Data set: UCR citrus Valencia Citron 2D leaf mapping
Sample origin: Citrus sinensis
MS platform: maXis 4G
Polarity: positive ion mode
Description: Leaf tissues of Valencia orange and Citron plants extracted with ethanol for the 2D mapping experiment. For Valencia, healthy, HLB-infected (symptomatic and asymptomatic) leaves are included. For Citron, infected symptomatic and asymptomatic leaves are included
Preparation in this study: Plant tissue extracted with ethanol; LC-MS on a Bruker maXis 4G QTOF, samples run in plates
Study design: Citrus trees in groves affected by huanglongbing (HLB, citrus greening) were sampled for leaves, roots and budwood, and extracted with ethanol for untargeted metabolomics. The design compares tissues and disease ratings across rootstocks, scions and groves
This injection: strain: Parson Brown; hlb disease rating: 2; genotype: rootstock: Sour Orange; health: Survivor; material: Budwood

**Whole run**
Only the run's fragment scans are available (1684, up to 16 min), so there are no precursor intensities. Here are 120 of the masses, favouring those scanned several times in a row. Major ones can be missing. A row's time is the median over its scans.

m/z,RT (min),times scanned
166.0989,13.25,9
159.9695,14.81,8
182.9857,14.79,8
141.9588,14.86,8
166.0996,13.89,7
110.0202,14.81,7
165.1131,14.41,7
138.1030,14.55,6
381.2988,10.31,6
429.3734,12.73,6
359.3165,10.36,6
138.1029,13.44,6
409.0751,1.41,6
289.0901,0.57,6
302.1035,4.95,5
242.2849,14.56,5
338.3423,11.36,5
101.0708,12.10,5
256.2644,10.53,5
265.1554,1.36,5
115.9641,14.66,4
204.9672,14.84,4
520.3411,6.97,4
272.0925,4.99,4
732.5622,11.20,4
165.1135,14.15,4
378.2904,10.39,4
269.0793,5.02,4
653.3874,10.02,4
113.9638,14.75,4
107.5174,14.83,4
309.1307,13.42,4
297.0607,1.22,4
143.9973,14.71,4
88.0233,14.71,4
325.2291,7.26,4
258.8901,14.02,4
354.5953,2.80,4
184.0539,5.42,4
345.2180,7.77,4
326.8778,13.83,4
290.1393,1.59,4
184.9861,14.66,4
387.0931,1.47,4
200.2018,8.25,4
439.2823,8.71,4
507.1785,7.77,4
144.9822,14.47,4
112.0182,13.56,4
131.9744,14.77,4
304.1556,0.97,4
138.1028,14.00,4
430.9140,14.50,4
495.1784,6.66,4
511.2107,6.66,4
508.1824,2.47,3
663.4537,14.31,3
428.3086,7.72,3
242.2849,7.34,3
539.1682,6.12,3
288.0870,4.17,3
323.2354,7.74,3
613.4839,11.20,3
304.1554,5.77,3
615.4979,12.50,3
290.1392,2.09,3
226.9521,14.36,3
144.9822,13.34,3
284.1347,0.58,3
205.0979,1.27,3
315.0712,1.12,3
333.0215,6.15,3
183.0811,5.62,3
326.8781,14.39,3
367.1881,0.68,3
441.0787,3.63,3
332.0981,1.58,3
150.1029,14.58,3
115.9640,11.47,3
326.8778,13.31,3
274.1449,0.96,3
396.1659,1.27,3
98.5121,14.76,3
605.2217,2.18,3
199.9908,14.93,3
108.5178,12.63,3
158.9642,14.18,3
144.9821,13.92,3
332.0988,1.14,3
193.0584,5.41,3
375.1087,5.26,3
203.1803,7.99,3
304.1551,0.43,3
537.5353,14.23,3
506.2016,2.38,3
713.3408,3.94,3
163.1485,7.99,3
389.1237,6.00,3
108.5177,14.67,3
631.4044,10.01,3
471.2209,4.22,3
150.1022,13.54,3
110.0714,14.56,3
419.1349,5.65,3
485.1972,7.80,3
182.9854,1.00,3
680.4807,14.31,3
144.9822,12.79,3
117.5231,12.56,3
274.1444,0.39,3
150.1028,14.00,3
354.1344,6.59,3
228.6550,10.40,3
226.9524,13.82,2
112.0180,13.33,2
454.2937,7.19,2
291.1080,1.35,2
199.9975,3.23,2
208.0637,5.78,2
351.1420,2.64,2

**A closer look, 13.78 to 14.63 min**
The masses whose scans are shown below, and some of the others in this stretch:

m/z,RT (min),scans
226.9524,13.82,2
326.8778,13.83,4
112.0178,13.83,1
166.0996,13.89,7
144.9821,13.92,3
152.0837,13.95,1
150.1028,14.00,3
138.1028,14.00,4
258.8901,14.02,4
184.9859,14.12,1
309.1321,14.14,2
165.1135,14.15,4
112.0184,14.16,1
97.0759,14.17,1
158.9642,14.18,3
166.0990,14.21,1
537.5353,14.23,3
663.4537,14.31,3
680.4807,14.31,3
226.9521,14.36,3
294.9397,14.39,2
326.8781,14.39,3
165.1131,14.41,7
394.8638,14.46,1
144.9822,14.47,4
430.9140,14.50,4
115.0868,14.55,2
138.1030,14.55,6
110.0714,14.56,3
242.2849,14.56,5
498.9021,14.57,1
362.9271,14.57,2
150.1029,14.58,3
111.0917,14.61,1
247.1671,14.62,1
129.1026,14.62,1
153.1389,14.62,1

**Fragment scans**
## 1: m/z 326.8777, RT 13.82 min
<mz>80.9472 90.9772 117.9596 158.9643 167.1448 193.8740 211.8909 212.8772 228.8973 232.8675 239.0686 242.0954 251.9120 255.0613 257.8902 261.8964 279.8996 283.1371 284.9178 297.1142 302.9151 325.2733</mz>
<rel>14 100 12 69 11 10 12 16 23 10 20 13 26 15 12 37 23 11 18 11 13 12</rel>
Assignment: Reads as salt cluster ion (C2H4O4Cl2F3Na3K+). This scan alone may not settle the call.

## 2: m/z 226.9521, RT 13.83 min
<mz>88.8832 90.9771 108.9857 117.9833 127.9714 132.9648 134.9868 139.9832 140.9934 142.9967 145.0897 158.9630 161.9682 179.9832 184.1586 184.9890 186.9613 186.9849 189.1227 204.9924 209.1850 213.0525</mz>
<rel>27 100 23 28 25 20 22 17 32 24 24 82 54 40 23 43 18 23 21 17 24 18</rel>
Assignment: Reads as salt cluster ion. This scan alone may not settle the call.

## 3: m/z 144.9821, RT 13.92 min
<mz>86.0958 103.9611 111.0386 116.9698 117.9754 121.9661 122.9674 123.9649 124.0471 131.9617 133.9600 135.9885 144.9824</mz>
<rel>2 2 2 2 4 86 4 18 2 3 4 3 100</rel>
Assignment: Reads as inorganic or metal-containing ion.

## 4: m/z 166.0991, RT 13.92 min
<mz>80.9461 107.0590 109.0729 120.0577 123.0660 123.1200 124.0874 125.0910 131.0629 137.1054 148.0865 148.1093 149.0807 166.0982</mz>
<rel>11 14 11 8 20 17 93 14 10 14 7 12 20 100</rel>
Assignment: Ion formula probably C8H12N3O+. This scan alone may not settle the call.

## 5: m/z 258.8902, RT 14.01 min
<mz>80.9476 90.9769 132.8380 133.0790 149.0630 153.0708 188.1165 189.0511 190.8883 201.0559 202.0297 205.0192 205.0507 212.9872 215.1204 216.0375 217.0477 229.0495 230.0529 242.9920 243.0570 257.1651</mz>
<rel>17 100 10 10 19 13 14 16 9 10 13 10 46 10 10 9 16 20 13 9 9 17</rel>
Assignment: Reads as salt cluster ion (CH5O4Cl2Na3K+). This scan alone may not settle the call.

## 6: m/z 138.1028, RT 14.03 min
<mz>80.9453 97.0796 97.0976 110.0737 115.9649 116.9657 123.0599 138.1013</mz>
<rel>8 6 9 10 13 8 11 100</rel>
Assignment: Ion formula probably C7H12N3+. This scan alone may not settle the call.

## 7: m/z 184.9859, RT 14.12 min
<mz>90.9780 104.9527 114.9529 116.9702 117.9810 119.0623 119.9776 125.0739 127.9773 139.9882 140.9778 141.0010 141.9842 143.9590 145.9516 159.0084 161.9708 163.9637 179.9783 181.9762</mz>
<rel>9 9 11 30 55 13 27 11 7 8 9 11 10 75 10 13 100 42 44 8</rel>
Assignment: Reads as inorganic or metal-containing ion.

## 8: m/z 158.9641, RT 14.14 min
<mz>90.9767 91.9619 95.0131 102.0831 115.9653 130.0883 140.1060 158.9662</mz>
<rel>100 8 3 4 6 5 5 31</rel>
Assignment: Reads as salt cluster ion. This scan alone may not settle the call.

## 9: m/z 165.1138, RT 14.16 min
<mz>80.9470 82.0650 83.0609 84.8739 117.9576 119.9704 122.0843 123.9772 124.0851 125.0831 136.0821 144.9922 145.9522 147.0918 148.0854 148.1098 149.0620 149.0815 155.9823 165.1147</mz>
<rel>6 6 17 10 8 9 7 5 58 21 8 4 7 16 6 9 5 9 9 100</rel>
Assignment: Ion formula probably C8H13N4+.

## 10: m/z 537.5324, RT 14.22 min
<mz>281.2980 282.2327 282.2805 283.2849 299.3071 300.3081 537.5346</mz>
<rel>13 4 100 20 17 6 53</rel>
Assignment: [M+H]+ of C34H68N2O2; a weak lead is N-[2-(hexadecanoylamino)ethyl]hexadecanamide, CCCCCCCCCCCCCCCC(=O)NCCNC(=O)CCCCCCCCCCCCCCC or something close to it. Likely class: Fatty Acyls.
Peak assignments: m/z 282.2805 C18H36NO+; m/z 299.3071 C18H39N2O+; m/z 537.5346 C34H69N2O2+ (precursor)

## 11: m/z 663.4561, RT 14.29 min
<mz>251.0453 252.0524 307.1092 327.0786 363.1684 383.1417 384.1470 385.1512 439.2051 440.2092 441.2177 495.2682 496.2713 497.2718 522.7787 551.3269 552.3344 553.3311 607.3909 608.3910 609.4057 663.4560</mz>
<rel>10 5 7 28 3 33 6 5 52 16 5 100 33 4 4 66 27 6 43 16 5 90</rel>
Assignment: [M+H]+, C42H63O4P, CC(C)(C)c1ccc(OP(=O)(Oc2ccc(C(C)(C)C)cc2C(C)(C)C)Oc2ccc(C(C)(C)C)cc2C(C)(C)C)c(C(C)(C)C)c1, Tris(2,4-di-tert-butylphenyl)phosphate [level 2].
Peak assignments: m/z 383.1417 C22H24O4P+; m/z 439.2051 C26H32O4P+; m/z 495.2682 C30H40O4P+; m/z 551.3269 C34H48O4P+; m/z 607.3909 C38H56O4P+; m/z 663.4560 C42H64O4P+ (precursor)

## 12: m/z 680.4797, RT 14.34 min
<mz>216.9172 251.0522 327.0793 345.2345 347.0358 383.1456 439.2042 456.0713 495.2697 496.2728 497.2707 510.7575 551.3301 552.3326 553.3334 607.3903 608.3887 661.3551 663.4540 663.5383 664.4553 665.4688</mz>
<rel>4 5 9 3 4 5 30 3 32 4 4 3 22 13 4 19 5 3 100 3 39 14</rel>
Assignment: Elutes with scan 11, and the two masses fit one molecule, C42H63O4P, as [M+H]+ there and [M+NH4]+ here. Likely Tris(2,4-di-tert-butylphenyl)phosphate, CC(C)(C)c1ccc(OP(=O)(Oc2ccc(C(C)(C)C)cc2C(C)(C)C)Oc2ccc(C(C)(C)C)cc2C(C)(C)C)c(C(C)(C)C)c1 (C42H63O4P, [M+NH4]+). Likely class: Organic phosphoric acids and derivatives.
Peak assignments: m/z 439.2042 C26H32O4P+; m/z 495.2697 C30H40O4P+; m/z 551.3301 C34H48O4P+; m/z 607.3903 C38H56O4P+; m/z 608.3887 C37H55NO4P+; m/z 663.4540 C42H64O4P+
Possible structures for C42H63O4P [M+NH4]+ (probability): Tris(2,4-di-tert-butylphenyl)phosphate, CC(C)(C)c1ccc(OP(=O)(Oc2ccc(C(C)(C)C)cc2C(C)(C)C)Oc2ccc(C(C)(C)C)cc2C(C)(C)C)c(C(C)(C)C)c1, p=0.75; not listed, p=0.25

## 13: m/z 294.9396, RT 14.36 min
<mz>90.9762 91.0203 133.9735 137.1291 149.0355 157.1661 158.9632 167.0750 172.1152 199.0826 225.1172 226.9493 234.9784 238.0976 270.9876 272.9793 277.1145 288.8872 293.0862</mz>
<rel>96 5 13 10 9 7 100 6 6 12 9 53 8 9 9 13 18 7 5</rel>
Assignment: Reads as salt cluster ion.

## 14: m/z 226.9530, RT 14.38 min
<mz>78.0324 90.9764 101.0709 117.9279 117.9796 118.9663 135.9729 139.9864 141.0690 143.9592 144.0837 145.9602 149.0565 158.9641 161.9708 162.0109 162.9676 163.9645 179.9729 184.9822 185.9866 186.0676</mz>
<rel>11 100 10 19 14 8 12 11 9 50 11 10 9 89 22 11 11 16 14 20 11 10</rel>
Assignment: Reads as salt cluster ion.

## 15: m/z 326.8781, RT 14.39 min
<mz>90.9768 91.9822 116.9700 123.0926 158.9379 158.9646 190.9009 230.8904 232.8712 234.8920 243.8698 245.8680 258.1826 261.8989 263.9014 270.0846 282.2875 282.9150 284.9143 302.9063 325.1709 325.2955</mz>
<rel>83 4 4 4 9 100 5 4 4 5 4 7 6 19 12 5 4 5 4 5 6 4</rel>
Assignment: Reads as inorganic or metal-containing ion. This scan alone may not settle the call.

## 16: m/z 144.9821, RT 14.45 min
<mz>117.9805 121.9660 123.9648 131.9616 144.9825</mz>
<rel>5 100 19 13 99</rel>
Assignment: Reads as inorganic or metal-containing ion.

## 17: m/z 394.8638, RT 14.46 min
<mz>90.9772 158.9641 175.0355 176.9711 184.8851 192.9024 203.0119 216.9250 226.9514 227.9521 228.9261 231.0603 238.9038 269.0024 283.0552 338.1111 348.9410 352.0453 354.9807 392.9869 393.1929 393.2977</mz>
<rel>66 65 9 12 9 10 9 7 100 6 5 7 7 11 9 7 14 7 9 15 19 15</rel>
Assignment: Reads as inorganic or metal-containing ion.

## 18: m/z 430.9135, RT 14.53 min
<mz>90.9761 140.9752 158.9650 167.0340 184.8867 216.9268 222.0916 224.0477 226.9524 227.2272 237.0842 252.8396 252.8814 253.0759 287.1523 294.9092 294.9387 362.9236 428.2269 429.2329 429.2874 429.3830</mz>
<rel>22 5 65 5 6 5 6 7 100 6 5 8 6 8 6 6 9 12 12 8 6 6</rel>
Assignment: Reads as salt cluster ion.

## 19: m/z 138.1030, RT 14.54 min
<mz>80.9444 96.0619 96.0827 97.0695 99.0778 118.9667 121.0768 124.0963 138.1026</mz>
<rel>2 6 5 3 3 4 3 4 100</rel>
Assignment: The ion is C7H12N3+. This scan alone may not settle the call.

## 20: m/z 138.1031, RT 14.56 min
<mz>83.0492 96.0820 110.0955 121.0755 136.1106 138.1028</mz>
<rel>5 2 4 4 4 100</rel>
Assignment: Likely formula C7H11N3 ([M+H]+, ion C7H12N3+).

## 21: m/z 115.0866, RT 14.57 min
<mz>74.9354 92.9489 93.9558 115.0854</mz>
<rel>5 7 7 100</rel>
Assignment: Likely formula C5H10N2O ([M+H]+, ion C5H11N2O+).

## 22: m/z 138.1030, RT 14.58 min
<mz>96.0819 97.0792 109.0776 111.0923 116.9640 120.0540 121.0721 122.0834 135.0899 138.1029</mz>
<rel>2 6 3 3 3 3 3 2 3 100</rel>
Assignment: Ion formula probably C7H12N3+.

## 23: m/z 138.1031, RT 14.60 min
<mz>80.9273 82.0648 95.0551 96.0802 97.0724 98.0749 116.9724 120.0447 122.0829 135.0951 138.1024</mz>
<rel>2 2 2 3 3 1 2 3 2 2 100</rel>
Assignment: Ion formula probably C7H12N3+. This scan alone may not settle the call.

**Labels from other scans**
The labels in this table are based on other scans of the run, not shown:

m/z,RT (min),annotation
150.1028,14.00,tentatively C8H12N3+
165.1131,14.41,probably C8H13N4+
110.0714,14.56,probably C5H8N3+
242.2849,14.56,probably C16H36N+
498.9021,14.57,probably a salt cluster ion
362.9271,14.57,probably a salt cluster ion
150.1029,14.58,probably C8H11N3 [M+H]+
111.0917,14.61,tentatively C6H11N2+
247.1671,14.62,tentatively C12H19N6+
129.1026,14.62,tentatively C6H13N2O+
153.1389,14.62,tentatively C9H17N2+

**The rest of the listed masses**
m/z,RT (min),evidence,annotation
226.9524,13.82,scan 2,probably a salt cluster ion
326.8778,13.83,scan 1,probably a salt cluster ion
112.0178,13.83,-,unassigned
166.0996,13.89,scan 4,tentatively C8H12N3O+
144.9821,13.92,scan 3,probably an inorganic or metal-containing ion
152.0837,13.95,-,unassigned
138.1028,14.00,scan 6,tentatively C7H12N3+
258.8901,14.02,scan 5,probably a salt cluster ion
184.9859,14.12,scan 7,probably an inorganic or metal-containing ion
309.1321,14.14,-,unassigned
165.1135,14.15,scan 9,tentatively C8H13N4+
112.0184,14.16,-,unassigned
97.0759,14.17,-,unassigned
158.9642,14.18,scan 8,probably a salt cluster ion
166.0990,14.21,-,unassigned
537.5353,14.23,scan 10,"tentatively N-[2-(hexadecanoylamino)ethyl]hexadecanamide or an isomer, C34H68N2O2 [M+H]+, usually a lab contaminant"
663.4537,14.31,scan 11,"putatively Tris(2,4-di-tert-butylphenyl)phosphate, C42H63O4P [M+H]+, usually a lab contaminant"
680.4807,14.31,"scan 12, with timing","probably [M+NH4]+ of the molecule that gives 663.4537 (putatively Tris(2,4-di-tert-butylphenyl)phosphate), usually a lab contaminant"
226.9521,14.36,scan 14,probably a salt cluster ion
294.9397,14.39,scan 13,probably a salt cluster ion
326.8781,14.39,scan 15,probably an inorganic or metal-containing ion
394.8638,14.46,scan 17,probably an inorganic or metal-containing ion
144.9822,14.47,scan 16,probably an inorganic or metal-containing ion
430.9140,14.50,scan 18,probably a salt cluster ion
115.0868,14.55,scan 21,probably C5H10N2O [M+H]+
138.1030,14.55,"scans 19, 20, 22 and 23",probably C7H11N3 [M+H]+

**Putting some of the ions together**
- At 14.31 min, 2 masses probably come from one molecule, putatively Tris(2,4-di-tert-butylphenyl)phosphate (C42H63O4P), usually a lab contaminant: 663.4537 [M+H]+ and 680.4807 [M+NH4]+.